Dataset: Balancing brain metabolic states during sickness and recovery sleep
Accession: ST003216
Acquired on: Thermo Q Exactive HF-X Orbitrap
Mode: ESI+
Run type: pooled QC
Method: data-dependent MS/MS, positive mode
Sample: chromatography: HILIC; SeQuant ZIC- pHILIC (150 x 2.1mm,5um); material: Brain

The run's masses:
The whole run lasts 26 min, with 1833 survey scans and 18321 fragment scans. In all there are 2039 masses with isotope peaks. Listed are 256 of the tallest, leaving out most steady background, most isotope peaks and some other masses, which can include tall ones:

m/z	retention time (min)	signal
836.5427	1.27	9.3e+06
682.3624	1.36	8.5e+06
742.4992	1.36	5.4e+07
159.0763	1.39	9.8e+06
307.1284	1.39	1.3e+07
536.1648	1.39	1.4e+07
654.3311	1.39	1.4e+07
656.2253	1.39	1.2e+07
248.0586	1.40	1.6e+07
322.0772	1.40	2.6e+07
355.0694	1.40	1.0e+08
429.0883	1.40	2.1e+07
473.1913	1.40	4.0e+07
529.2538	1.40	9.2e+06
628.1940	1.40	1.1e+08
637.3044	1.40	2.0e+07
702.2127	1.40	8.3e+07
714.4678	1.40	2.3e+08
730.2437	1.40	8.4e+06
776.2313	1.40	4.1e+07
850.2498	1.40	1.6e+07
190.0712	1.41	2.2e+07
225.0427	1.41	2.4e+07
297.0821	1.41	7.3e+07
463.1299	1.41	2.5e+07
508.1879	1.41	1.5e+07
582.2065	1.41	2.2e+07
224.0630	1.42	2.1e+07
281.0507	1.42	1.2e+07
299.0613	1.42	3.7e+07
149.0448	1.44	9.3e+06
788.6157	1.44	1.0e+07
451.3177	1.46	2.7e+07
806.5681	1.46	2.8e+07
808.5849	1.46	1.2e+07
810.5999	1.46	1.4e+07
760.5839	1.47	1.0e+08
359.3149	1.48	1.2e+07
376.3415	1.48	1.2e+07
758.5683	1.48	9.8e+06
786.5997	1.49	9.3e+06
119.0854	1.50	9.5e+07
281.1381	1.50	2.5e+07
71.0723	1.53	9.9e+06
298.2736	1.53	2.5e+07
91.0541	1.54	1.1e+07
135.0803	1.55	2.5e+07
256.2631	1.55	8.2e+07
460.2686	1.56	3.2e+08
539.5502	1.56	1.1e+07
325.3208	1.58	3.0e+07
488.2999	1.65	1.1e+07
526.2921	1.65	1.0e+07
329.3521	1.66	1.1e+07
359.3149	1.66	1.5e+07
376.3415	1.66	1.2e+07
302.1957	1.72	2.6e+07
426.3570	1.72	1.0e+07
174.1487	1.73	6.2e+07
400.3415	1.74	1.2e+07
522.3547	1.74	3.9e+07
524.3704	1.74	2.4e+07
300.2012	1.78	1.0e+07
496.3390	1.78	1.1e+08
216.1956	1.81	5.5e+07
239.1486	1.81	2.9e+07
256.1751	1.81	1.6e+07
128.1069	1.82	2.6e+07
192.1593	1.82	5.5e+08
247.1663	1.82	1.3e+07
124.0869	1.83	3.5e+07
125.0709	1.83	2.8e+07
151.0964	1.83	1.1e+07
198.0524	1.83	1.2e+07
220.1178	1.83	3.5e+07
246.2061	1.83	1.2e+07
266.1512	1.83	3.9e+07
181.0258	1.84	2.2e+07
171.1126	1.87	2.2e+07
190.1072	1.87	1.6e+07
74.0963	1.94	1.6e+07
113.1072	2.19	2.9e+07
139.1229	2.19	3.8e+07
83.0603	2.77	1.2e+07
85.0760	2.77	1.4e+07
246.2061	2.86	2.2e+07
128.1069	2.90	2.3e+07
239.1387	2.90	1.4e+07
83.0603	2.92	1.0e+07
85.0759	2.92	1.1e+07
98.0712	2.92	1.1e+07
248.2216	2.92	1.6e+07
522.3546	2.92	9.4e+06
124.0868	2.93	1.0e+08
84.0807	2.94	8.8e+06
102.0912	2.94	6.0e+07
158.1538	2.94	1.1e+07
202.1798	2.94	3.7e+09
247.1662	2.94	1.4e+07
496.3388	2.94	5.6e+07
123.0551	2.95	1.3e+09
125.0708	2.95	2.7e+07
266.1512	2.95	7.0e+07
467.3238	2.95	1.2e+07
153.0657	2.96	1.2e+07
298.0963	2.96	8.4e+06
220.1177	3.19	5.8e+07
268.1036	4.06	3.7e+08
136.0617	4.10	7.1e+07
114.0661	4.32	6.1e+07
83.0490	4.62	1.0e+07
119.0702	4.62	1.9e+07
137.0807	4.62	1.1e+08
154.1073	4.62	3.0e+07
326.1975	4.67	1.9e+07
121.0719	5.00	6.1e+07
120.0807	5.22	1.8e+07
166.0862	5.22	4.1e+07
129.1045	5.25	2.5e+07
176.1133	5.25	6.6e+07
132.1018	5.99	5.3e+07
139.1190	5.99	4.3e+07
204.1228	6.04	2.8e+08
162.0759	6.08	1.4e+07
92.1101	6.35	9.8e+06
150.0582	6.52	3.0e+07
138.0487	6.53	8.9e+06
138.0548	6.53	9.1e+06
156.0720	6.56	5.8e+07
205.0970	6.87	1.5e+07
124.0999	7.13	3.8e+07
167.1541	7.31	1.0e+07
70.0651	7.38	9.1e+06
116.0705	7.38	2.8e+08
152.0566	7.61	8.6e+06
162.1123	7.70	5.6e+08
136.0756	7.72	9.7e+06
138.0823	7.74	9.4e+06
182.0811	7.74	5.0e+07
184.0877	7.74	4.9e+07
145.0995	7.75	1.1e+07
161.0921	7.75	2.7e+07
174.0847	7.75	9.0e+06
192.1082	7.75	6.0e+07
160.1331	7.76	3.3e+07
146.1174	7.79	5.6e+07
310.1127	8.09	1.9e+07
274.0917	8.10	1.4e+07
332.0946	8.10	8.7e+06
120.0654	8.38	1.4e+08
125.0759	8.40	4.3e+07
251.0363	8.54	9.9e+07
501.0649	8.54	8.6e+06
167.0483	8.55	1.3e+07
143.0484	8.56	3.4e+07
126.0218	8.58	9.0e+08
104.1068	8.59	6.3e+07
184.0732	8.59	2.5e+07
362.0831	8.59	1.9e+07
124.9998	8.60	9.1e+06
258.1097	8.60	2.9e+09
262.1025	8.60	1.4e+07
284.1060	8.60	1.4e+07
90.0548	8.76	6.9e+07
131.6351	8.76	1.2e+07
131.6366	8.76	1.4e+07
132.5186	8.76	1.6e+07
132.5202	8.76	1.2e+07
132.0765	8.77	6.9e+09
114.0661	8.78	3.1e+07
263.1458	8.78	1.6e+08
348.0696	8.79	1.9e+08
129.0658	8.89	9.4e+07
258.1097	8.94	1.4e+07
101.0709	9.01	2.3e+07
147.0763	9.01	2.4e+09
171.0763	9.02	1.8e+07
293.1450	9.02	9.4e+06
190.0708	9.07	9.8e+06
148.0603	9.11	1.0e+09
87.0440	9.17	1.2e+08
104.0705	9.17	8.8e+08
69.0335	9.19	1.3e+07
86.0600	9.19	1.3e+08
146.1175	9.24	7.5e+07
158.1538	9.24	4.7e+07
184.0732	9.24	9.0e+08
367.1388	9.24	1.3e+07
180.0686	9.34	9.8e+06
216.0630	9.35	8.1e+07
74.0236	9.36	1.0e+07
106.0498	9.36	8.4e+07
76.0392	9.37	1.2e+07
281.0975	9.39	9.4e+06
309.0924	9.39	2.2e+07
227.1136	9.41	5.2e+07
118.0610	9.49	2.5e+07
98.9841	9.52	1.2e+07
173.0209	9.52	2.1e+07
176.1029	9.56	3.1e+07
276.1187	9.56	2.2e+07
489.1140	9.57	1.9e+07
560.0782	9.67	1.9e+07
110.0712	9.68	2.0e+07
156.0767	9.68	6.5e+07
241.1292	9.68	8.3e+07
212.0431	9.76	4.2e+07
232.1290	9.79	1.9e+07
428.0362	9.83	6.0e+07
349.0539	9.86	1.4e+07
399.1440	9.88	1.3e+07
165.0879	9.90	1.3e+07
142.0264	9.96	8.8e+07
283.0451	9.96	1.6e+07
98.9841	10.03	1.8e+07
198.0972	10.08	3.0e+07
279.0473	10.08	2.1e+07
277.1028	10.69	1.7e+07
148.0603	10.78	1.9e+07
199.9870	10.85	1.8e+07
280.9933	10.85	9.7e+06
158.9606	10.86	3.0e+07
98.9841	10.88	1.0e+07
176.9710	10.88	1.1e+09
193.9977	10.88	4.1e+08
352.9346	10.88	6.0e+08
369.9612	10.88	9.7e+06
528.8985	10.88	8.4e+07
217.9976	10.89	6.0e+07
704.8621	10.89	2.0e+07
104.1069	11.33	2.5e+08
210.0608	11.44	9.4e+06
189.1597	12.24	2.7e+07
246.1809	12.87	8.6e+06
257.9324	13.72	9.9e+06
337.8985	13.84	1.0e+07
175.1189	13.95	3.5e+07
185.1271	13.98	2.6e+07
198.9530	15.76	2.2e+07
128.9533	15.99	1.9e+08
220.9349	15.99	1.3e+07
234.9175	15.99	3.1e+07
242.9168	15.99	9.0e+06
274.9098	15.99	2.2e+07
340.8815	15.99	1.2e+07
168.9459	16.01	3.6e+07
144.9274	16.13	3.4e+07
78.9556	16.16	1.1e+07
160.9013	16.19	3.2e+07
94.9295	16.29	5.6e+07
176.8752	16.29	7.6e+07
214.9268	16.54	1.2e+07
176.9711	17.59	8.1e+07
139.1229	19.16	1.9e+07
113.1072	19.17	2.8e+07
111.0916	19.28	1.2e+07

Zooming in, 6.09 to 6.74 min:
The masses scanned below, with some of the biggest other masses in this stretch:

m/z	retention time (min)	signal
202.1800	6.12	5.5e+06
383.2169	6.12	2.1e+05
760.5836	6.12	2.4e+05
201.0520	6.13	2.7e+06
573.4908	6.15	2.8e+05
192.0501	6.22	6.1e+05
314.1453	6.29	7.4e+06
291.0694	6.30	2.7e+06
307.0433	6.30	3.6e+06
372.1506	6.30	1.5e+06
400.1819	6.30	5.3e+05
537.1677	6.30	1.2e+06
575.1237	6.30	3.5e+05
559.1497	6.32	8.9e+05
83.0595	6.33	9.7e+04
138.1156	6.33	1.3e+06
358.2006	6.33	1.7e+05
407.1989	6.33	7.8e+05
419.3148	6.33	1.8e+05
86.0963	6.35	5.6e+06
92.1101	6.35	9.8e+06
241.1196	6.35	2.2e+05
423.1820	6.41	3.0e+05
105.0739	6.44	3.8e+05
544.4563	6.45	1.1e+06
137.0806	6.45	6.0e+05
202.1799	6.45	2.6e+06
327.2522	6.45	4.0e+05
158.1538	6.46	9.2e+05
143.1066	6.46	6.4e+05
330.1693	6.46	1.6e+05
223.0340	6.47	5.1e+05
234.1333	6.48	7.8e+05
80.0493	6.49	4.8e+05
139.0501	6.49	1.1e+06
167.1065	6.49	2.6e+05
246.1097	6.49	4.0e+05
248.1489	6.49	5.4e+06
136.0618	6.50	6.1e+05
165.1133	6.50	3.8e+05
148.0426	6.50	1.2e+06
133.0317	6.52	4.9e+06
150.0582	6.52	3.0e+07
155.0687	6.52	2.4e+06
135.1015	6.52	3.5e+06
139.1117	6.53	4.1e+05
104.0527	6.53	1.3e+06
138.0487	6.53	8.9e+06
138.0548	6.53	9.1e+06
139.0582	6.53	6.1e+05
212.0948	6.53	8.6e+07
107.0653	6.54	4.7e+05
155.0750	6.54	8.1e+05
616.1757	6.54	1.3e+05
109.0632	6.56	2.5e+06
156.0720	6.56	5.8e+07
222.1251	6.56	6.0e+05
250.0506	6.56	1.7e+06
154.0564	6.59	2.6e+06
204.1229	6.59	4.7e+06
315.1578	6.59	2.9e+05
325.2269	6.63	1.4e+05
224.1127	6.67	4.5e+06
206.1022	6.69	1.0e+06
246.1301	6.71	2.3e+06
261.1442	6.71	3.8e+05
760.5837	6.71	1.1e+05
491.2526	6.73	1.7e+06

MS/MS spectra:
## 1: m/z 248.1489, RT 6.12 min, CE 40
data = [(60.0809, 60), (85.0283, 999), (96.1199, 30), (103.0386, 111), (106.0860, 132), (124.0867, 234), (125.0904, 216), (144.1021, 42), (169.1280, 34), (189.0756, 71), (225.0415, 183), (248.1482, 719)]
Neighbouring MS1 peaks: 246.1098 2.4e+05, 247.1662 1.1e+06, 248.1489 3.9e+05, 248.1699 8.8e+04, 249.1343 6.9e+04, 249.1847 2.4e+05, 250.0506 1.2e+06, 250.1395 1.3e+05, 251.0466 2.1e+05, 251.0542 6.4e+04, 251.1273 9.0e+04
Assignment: [M+H]+ of CAR 4:0;O, C11H21NO5 (rule-based lipid annotation). Only the carbons, unsaturation and extra oxygens of the chain are known.
Annotated peaks: 60.0809 = C3H10N+ | 85.0283 = C4H5O2+ | 103.0386 = C4H7O3+ | 106.0860 = C4H12NO2+ | 144.1021 = C7H14NO2+ | 189.0756 = C8H13O5+ loss of C3H9N | 248.1482 = C11H22NO5+ (precursor)

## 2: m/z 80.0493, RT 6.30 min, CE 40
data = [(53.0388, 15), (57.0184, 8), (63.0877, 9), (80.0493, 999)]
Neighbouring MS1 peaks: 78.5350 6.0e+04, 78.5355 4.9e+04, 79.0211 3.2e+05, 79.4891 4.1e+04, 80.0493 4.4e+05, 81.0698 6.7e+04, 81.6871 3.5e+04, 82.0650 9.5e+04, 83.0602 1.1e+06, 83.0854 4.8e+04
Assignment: Composition C5H6N+; not identified further.

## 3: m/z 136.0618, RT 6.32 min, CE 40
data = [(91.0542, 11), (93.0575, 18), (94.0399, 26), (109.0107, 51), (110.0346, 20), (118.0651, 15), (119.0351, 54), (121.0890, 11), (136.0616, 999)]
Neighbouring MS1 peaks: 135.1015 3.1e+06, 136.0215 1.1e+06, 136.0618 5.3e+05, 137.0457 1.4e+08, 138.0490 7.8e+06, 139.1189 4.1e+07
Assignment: Neutral losses: NH3 to 119.0351. By mass alone: 119.0351 C5H3N4+, 94.0399 C4H4N3+, 91.0542 C7H7+. The spectrum may be mixed.

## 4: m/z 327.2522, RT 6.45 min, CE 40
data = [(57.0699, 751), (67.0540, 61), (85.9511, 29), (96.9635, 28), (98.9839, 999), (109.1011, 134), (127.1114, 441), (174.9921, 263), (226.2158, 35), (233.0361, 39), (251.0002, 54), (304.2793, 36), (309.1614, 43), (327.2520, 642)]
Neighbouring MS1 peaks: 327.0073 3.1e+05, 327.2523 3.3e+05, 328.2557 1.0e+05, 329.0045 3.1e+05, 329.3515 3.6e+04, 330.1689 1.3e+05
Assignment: Composition C19H35O4+; not identified further. Possibly formed in the source.
Annotated peaks: 57.0699 = C4H9+ | 67.0540 = C5H7+ | 109.1011 = C8H13+ | 127.1114 = C8H15O+ | 327.2520 = C19H35O4+ (precursor)

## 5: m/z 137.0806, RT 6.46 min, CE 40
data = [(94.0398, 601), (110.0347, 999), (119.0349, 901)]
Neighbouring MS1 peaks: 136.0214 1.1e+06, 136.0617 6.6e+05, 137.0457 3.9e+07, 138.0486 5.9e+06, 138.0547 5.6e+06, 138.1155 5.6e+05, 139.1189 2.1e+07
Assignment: Best ion formula, uncertain: C5H13O4+. Possibly formed in the source. The spectrum may be mixed.

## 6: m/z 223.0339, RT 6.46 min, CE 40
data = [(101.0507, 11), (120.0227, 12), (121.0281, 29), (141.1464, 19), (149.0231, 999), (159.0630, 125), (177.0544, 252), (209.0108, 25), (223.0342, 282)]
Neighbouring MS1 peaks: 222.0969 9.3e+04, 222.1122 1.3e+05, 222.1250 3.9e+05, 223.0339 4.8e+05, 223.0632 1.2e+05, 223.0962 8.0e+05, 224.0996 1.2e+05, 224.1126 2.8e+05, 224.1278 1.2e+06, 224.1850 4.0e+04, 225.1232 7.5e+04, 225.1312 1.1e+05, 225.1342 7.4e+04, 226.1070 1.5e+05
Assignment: Composition C5H13NaO6P+; not identified further. This ion alone may not settle the call. Some main peaks are unassigned, so the spectrum may be mixed. The spectrum may be mixed.

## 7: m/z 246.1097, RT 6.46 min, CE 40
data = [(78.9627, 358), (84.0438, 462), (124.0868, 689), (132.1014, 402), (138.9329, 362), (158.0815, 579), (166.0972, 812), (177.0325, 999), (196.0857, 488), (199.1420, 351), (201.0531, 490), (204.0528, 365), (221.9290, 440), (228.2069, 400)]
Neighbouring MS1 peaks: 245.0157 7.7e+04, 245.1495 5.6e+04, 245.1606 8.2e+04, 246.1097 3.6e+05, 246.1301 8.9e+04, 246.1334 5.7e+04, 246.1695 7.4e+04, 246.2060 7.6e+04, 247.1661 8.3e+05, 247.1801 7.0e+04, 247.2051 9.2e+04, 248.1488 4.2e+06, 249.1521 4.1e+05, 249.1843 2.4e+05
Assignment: Composition C12H17NNaO3+; not identified further. This ion alone may not settle the call.

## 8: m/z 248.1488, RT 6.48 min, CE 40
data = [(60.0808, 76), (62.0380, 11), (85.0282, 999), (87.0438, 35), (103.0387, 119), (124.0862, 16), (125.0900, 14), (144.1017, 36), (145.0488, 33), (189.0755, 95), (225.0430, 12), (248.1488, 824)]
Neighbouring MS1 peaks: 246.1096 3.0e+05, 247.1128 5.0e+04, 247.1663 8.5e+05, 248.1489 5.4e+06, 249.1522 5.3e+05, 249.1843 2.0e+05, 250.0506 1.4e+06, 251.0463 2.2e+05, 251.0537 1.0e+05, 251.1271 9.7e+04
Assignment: C11H21NO5, seen as [M+H]+: CAR 4:0;O. Class: acylcarnitine.
Annotated peaks: 60.0808 = C3H10N+ | 85.0282 = C4H5O2+ | 103.0387 = C4H7O3+ | 144.1017 = C7H14NO2+ | 189.0755 = C8H13O5+ loss of C3H9N | 248.1488 = C11H22NO5+ (precursor)

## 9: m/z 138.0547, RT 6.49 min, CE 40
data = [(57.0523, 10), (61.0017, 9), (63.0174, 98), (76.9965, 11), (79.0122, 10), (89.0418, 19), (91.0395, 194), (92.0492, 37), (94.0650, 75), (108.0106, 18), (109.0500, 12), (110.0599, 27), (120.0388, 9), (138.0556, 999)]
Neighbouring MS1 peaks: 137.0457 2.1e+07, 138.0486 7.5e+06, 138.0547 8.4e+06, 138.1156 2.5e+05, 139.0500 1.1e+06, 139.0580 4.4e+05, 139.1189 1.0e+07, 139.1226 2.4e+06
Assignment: Composition C7H8NO2+; not identified further. A better scan would help confirm this.

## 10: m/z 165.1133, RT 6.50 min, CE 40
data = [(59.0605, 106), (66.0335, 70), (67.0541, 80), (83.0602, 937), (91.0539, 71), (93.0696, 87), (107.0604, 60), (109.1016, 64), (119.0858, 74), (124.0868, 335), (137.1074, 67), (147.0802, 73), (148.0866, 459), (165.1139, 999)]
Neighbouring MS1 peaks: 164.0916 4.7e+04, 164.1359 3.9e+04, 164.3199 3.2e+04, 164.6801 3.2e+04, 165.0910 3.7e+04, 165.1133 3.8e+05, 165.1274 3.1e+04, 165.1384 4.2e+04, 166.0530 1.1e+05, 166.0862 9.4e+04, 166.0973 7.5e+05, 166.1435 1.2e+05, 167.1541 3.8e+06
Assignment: Composition C8H13N4+; not identified further.
Annotated peaks: 59.0605 = C2H7N2+ | 66.0335 = C4H4N+ loss of C4H9N3 | 67.0541 = C5H7+ loss of C3H6N4 | 83.0602 = C4H7N2+ loss of C4H6N2 | 107.0604 = C6H7N2+ loss of C2H6N2 | 124.0868 = C6H10N3+ loss of C2H3N | 148.0866 = C8H10N3+ loss of NH3 | 165.1139 = C8H13N4+ (precursor)

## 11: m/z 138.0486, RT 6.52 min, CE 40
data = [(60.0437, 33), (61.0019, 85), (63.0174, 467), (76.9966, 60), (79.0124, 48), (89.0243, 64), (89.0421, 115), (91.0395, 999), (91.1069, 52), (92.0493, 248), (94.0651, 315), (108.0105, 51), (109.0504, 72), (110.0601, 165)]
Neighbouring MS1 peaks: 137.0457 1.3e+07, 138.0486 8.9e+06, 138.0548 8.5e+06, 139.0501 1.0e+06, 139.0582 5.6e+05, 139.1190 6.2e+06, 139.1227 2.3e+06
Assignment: Neutral losses: C2H5NO2 to 63.0174. The spectrum may be mixed.

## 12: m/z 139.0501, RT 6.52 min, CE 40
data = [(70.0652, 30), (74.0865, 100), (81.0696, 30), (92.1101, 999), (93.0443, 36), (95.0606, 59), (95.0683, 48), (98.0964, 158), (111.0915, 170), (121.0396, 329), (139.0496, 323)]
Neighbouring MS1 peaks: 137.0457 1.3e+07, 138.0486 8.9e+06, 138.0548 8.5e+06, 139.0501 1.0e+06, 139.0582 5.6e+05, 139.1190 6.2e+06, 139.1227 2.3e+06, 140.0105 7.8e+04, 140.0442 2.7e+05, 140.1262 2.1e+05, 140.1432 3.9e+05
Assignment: Composition C6H7N2O2+; not identified further. The spectrum may be mixed.

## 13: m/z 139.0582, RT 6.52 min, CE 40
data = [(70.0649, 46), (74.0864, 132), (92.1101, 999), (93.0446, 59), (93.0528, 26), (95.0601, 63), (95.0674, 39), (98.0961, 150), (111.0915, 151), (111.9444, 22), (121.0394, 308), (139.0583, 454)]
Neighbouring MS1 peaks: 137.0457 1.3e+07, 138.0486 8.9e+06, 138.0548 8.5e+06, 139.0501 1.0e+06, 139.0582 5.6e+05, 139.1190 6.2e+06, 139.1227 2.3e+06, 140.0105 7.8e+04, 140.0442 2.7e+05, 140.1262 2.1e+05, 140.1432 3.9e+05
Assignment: Best ion formula, uncertain: C7H8NO2+. What was isolated is the M+1 isotope of that ion. The spectrum may be mixed.

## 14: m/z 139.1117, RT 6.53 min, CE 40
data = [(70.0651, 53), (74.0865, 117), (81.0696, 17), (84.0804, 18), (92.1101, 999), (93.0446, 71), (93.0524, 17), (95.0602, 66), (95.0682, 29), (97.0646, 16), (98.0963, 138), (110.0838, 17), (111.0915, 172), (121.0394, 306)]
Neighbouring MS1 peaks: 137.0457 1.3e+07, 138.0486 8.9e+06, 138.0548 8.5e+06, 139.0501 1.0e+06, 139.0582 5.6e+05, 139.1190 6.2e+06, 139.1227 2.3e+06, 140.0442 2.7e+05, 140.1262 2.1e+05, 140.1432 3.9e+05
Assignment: Best ion formula, uncertain: C9H15O+. The spectrum may be mixed.

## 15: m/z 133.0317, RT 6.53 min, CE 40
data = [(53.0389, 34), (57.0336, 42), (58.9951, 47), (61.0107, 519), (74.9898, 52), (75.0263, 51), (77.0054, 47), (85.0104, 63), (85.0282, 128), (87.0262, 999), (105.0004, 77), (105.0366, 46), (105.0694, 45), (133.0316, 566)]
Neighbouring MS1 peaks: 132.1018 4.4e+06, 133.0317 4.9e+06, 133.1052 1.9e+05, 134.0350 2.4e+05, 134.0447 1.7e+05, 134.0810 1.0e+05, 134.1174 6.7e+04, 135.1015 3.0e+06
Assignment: Composition C5H9O2S+; not identified further. Likely class: Lactones.
Annotated peaks: 57.0336 = C3H5O+ loss of C2H4OS | 58.9951 = C2H3S+ loss of C3H6O2 | 61.0107 = C2H5S+ loss of C3H4O2 | 74.9898 = C2H3OS+ loss of C3H6O | 75.0263 = C3H7S+ loss of C2H2O2 | 77.0054 = C2H5OS+ loss of C3H4O | 85.0104 = C4H5S+ loss of CH4O2 | 85.0282 = C4H5O2+ loss of CH4S | 87.0262 = C4H7S+ loss of CH2O2 | 105.0004 = C3H5O2S+ loss of C2H4 | 105.0366 = C4H9OS+ loss of CO | 133.0316 = C5H9O2S+ (precursor)

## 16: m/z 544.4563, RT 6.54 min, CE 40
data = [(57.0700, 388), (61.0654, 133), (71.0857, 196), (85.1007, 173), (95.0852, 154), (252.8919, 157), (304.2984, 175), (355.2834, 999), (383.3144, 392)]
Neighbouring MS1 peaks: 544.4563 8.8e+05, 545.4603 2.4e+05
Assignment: Likely formula C31H58O6 ([M+NH4]+, ion C31H62NO6+). Likely class: Glycerolipids.
Annotated peaks: 57.0700 = C4H9+ | 61.0654 = C3H9O+ | 71.0857 = C5H11+ | 85.1007 = C6H13+ | 95.0852 = C7H11+ | 355.2834 = C21H39O4+ | 383.3144 = C23H43O4+

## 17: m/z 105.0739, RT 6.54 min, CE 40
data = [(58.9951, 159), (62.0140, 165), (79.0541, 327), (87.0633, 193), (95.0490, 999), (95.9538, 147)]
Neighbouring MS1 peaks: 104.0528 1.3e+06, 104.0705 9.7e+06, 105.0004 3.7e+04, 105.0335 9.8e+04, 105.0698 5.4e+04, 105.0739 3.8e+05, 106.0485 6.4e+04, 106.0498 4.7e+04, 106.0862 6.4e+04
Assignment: Neutral losses: H2O to 87.0633.

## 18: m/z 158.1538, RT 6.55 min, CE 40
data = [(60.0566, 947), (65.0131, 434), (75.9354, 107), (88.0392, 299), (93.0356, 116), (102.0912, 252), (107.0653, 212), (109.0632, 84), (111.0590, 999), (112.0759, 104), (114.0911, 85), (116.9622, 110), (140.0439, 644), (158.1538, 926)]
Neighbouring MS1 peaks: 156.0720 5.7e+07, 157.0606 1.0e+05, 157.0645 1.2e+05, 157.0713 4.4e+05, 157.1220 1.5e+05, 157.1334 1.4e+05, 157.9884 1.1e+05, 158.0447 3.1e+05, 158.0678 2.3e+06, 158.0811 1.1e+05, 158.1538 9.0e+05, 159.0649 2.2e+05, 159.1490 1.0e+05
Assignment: Best ion formula, uncertain: C9H20NO+. Some main peaks are unassigned, so the spectrum may be mixed. The spectrum may be mixed.

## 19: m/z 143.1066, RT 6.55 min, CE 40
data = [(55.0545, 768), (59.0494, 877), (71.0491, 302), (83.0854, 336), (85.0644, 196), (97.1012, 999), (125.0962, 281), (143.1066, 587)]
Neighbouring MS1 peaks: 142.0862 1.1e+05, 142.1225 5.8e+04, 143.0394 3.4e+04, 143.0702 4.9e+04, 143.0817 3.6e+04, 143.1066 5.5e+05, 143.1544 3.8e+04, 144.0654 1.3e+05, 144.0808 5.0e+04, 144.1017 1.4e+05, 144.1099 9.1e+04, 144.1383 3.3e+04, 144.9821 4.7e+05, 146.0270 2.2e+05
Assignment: Likely formula C8H14O2 ([M+H]+, ion C8H15O2+).
Annotated peaks: 55.0545 = C4H7+ loss of C4H8O2 | 59.0494 = C3H7O+ loss of C5H8O | 71.0491 = C4H7O+ loss of C4H8O | 83.0854 = C6H11+ loss of C2H4O2 | 85.0644 = C5H9O+ loss of C3H6O | 97.1012 = C7H13+ loss of CH2O2 | 125.0962 = C8H13O+ loss of H2O | 143.1066 = C8H15O2+ (precursor)

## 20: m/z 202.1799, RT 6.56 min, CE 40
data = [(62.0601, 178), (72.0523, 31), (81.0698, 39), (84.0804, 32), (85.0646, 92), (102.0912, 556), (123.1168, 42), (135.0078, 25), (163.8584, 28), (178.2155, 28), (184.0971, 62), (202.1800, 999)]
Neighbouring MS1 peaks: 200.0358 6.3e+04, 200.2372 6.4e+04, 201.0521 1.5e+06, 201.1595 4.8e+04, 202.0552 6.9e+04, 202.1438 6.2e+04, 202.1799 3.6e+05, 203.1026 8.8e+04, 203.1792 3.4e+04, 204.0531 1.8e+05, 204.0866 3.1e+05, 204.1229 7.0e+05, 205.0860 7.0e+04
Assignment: [M+H]+, C11H23NO2, CC1(C)CC(O)CC(C)(C)N1CCO, 4-Hydroxy-1-(2-hydroxyethyl)-2,2,6,6-tetramethylpiperidine [level 2].
Annotated peaks: 62.0601 = C2H8NO+ | 81.0698 = C6H9+ | 84.0804 = C5H10N+ tetrahydropyridinium (piperidine type) | 85.0646 = C5H9O+ | 102.0912 = C5H12NO+ | 123.1168 = C9H15+ | 202.1800 = C11H24NO2+ (precursor)

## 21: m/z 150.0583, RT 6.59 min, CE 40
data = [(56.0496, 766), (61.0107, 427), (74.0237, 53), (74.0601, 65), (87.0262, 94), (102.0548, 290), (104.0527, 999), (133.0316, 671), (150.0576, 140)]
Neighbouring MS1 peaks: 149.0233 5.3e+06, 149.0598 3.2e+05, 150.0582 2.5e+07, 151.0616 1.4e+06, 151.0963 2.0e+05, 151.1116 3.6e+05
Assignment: Neutral formula C5H11NO2S ([M+H]+); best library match Methionine, SMILES CSCCC(N)C(=O)O. Belongs to Organic acids and derivatives > Carboxylic acids and derivatives.
Annotated peaks: 56.0496 = C3H6N+ loss of C2H6O2S | 61.0107 = C2H5S+ loss of C3H7NO2 | 74.0237 = C2H4NO2+ loss of C3H8S | 74.0601 = C3H8NO+ loss of C2H4OS | 87.0262 = C4H7S+ loss of CH5NO2 | 102.0548 = C4H8NO2+ loss of CH4S | 104.0527 = C4H10NS+ loss of CH2O2 | 133.0316 = C5H9O2S+ loss of NH3 | 150.0576 = C5H12NO2S+ (precursor)

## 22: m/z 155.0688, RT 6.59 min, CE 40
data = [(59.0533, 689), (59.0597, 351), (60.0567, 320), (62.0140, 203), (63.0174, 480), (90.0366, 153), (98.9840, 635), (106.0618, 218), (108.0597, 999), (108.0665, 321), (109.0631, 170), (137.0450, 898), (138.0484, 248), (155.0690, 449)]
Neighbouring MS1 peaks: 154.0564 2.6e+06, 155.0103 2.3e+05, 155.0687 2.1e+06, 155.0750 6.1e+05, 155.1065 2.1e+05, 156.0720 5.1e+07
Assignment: Unknown.

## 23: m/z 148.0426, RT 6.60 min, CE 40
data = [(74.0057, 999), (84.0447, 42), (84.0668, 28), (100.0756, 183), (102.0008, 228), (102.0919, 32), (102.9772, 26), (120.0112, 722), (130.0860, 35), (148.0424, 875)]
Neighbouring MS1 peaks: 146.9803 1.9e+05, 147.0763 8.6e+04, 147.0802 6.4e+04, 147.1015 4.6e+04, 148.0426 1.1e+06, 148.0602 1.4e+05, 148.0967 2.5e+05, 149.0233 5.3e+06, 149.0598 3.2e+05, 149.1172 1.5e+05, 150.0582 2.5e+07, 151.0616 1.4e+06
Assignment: Composition C5H10NO2S+; not identified further. Likely class: Carboxylic acids and derivatives.
Annotated peaks: 74.0057 = C2H4NS+ loss of C3H6O2 | 84.0447 = C4H6NO+ loss of CH4OS | 100.0756 = C5H10NO+ loss of OS | 102.0008 = C3H4NOS+ loss of C2H6O | 120.0112 = C3H6NO2S+ loss of C2H4 | 148.0424 = C5H10NO2S+ (precursor)

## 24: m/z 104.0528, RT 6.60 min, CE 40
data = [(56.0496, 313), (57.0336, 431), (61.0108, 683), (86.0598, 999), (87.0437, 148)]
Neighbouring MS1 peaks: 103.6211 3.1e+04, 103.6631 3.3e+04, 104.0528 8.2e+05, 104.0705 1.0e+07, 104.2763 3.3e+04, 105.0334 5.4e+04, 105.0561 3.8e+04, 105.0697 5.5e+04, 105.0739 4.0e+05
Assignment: Elutes with scan 21, whose fragments include this mass, so it may be a piece broken off in the ion source. Without that clue: Best ion formula, uncertain: C4H10NS+. Possibly formed in the source. The spectrum may be mixed.

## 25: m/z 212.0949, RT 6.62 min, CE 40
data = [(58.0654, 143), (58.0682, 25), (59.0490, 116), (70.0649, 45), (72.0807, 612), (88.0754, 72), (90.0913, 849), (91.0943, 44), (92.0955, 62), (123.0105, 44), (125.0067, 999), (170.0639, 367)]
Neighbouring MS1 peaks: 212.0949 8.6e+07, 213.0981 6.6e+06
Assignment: Likely formula C7H17NO4S ([M+H]+, ion C7H18NO4S+). Likely class: Organic sulfonic acids and derivatives.
Ranked candidates for C7H17NO4S [M+H]+: C[N+](C)(CCO)CCCS(=O)(=O)[O-], p=0.34 | CCN(CCO)CCCS(=O)(=O)O (in silico), p=0.04 | other, p=0.62
Annotated peaks: 58.0654 = C3H8N+ | 59.0490 = C3H7O+ | 70.0649 = C4H8N+ | 72.0807 = C4H10N+ | 88.0754 = C4H10NO+ | 90.0913 = C4H12NO+ | 123.0105 = C3H7O3S+ loss of C4H11NO

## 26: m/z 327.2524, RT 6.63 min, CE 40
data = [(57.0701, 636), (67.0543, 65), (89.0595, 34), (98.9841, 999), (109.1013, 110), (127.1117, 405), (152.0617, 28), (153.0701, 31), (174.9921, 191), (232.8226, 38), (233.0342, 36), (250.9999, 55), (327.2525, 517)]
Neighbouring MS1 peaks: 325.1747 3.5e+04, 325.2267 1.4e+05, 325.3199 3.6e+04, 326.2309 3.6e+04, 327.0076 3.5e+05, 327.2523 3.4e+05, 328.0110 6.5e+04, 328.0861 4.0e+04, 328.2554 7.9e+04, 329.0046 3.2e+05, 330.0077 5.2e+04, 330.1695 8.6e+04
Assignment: Composition C19H35O4+; not identified further. Possibly formed in the source. The spectrum may be mixed.

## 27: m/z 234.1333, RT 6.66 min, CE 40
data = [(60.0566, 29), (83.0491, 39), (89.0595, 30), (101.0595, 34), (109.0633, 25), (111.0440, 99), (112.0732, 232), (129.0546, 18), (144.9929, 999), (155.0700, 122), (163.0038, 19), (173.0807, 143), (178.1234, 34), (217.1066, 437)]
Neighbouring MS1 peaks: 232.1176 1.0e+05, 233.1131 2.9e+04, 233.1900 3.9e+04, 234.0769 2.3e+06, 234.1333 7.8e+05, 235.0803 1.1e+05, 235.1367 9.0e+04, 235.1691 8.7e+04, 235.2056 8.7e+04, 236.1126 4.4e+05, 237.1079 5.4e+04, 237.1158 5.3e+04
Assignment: Composition C10H20NO5+; not identified further. The spectrum may be mixed.

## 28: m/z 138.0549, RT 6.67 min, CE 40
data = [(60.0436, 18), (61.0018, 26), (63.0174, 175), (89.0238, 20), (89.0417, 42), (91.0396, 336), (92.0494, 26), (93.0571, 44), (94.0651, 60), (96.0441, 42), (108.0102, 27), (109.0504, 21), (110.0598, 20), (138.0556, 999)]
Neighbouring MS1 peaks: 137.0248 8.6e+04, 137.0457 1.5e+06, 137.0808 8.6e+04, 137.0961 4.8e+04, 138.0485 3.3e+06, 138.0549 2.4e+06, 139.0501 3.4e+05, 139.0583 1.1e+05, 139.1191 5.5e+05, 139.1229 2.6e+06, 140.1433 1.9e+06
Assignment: Composition C7H8NO2+; not identified further. Possibly formed in the source. The spectrum may be mixed.

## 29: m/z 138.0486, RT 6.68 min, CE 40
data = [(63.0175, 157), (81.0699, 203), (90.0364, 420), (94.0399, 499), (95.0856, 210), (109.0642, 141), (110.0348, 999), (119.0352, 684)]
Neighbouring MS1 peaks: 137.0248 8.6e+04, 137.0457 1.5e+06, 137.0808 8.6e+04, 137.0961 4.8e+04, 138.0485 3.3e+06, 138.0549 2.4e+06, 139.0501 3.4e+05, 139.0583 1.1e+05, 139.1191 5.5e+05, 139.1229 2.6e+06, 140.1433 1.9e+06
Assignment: Neutral losses: C2H5NO2 to 63.0175.

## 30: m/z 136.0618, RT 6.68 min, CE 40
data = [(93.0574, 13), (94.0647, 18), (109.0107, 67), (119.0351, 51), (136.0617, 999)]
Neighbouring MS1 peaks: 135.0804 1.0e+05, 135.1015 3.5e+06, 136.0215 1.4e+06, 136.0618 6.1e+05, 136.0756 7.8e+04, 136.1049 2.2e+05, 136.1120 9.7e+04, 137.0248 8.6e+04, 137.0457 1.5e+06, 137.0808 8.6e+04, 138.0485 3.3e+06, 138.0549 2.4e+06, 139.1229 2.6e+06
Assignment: Best ion formula, uncertain: C5H6N5+. The spectrum may be mixed.

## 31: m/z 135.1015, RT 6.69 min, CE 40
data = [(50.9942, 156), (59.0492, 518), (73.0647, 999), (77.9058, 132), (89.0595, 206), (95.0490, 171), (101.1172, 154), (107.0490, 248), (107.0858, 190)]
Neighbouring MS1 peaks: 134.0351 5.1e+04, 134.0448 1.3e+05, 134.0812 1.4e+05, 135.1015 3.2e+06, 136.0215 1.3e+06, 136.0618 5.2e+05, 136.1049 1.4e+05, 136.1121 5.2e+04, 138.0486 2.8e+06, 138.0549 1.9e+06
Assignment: Composition C6H15O3+; not identified further. A better scan would help confirm this.
Annotated peaks: 59.0492 = C3H7O+ loss of C3H8O2 | 73.0647 = C4H9O+ loss of C2H6O2 | 89.0595 = C4H9O2+ loss of C2H6O

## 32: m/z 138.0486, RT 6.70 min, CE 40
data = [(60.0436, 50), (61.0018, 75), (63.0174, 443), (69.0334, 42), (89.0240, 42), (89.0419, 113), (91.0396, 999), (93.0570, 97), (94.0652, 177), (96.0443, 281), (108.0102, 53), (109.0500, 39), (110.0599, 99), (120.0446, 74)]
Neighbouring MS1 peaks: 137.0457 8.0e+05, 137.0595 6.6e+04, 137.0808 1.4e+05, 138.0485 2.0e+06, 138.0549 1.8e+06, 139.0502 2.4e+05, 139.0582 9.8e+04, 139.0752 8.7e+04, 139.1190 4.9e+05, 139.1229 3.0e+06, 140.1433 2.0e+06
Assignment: Neutral losses: C2H5NO2 to 63.0174. The spectrum may be mixed.

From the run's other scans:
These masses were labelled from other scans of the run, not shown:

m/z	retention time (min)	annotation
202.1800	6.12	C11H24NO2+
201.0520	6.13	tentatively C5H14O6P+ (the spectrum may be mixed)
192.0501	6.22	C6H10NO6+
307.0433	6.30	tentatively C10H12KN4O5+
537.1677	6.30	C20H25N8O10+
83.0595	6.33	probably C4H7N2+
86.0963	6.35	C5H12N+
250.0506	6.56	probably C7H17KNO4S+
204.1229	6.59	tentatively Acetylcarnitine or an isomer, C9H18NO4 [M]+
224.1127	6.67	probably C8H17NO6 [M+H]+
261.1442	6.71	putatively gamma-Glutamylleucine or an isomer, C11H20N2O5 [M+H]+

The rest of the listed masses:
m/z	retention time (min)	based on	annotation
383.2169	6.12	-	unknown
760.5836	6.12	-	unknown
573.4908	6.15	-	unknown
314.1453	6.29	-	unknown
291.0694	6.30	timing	probably [M+Na]+ of the molecule that gives 307.0433 (tentatively C10H12N4O5)
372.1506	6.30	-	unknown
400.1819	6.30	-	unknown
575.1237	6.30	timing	probably [2M+K]+ of the molecule that gives 307.0433 (tentatively C10H12N4O5)
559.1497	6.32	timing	probably [2M+Na]+ of the molecule that gives 307.0433 (tentatively C10H12N4O5)
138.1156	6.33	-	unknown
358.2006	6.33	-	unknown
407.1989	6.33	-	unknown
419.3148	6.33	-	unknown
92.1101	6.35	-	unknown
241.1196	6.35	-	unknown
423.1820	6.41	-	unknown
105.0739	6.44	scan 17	unknown
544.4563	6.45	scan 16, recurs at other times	probably C31H58O6 [M+NH4]+ (perhaps background, or a peak's tail)
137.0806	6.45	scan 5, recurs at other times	tentatively C5H13O4+ (the spectrum may be mixed) (perhaps background, or a peak's tail)
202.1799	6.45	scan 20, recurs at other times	putatively 4-Hydroxy-1-(2-hydroxyethyl)-2,2,6,6-tetramethylpiperidine, C11H23NO2 [M+H]+, usually a lab contaminant (perhaps background, or a peak's tail)
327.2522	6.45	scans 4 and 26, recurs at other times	probably C19H35O4+ (perhaps background, or a peak's tail)
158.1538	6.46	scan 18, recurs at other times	tentatively C9H20NO+ (the spectrum may be mixed) (perhaps background, or a peak's tail)
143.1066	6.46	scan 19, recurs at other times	probably C8H14O2 [M+H]+ (perhaps background, or a peak's tail)
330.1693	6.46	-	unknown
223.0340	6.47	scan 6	probably C5H13NaO6P+ (the spectrum may be mixed)
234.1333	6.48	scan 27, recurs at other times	probably C10H20NO5+ (the spectrum may be mixed) (perhaps background, or a peak's tail)
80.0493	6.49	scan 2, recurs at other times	probably C5H6N+ (perhaps background, or a peak's tail)
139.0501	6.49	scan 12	probably C6H7N2O2+ (the spectrum may be mixed)
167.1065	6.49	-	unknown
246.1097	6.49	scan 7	probably C12H17NNaO3+
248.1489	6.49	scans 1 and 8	CAR 4:0;O, C11H21NO5 [M+H]+
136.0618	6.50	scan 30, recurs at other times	tentatively C5H6N5+ (the spectrum may be mixed) (perhaps background, or a peak's tail)
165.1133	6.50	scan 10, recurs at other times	C8H13N4+ (perhaps background, or a peak's tail)
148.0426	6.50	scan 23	C5H10NO2S+
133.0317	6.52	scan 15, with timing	probably [M+H-NH3]+ of the molecule that gives 150.0582 (putatively Methionine)
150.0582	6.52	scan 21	putatively Methionine, C5H11NO2S [M+H]+
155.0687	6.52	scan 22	unknown
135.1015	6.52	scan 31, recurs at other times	probably C6H15O3+ (perhaps background, or a peak's tail)
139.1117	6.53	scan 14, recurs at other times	tentatively C9H15O+ (the spectrum may be mixed) (perhaps background, or a peak's tail)
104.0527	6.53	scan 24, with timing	C4H10NS+, probably an in-source fragment of the molecule that gives 150.0582 (putatively Methionine)
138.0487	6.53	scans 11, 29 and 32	unknown
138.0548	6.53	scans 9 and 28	probably C7H8NO2+
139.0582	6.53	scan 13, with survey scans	probably an isotope peak of 138.0548
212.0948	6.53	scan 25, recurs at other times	probably C7H17NO4S [M+H]+ (perhaps background, or a peak's tail)
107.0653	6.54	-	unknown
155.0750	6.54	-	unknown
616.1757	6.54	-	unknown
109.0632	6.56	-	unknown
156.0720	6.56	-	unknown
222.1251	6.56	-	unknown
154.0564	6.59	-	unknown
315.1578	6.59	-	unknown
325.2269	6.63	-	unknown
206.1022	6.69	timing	probably [M+H-H2O]+ of the molecule that gives 224.1127 (C8H17NO6)
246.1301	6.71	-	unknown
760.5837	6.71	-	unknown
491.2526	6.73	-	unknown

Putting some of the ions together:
- At 6.30 min, 4 masses probably come from one molecule, C10H12N4O5: 307.0433 [M+K]+, 291.0694 [M+Na]+, 559.1497 [2M+Na]+ and 575.1237 [2M+K]+.
- At 6.52 min, 3 masses probably come from one molecule, putatively Methionine (C5H11NO2S): 150.0582 [M+H]+, 133.0317 [M+H-NH3]+ and 104.0527 fragment.
- At 6.67 min, 2 masses probably come from one molecule, C8H17NO6: 224.1127 [M+H]+ and 206.1022 [M+H-H2O]+.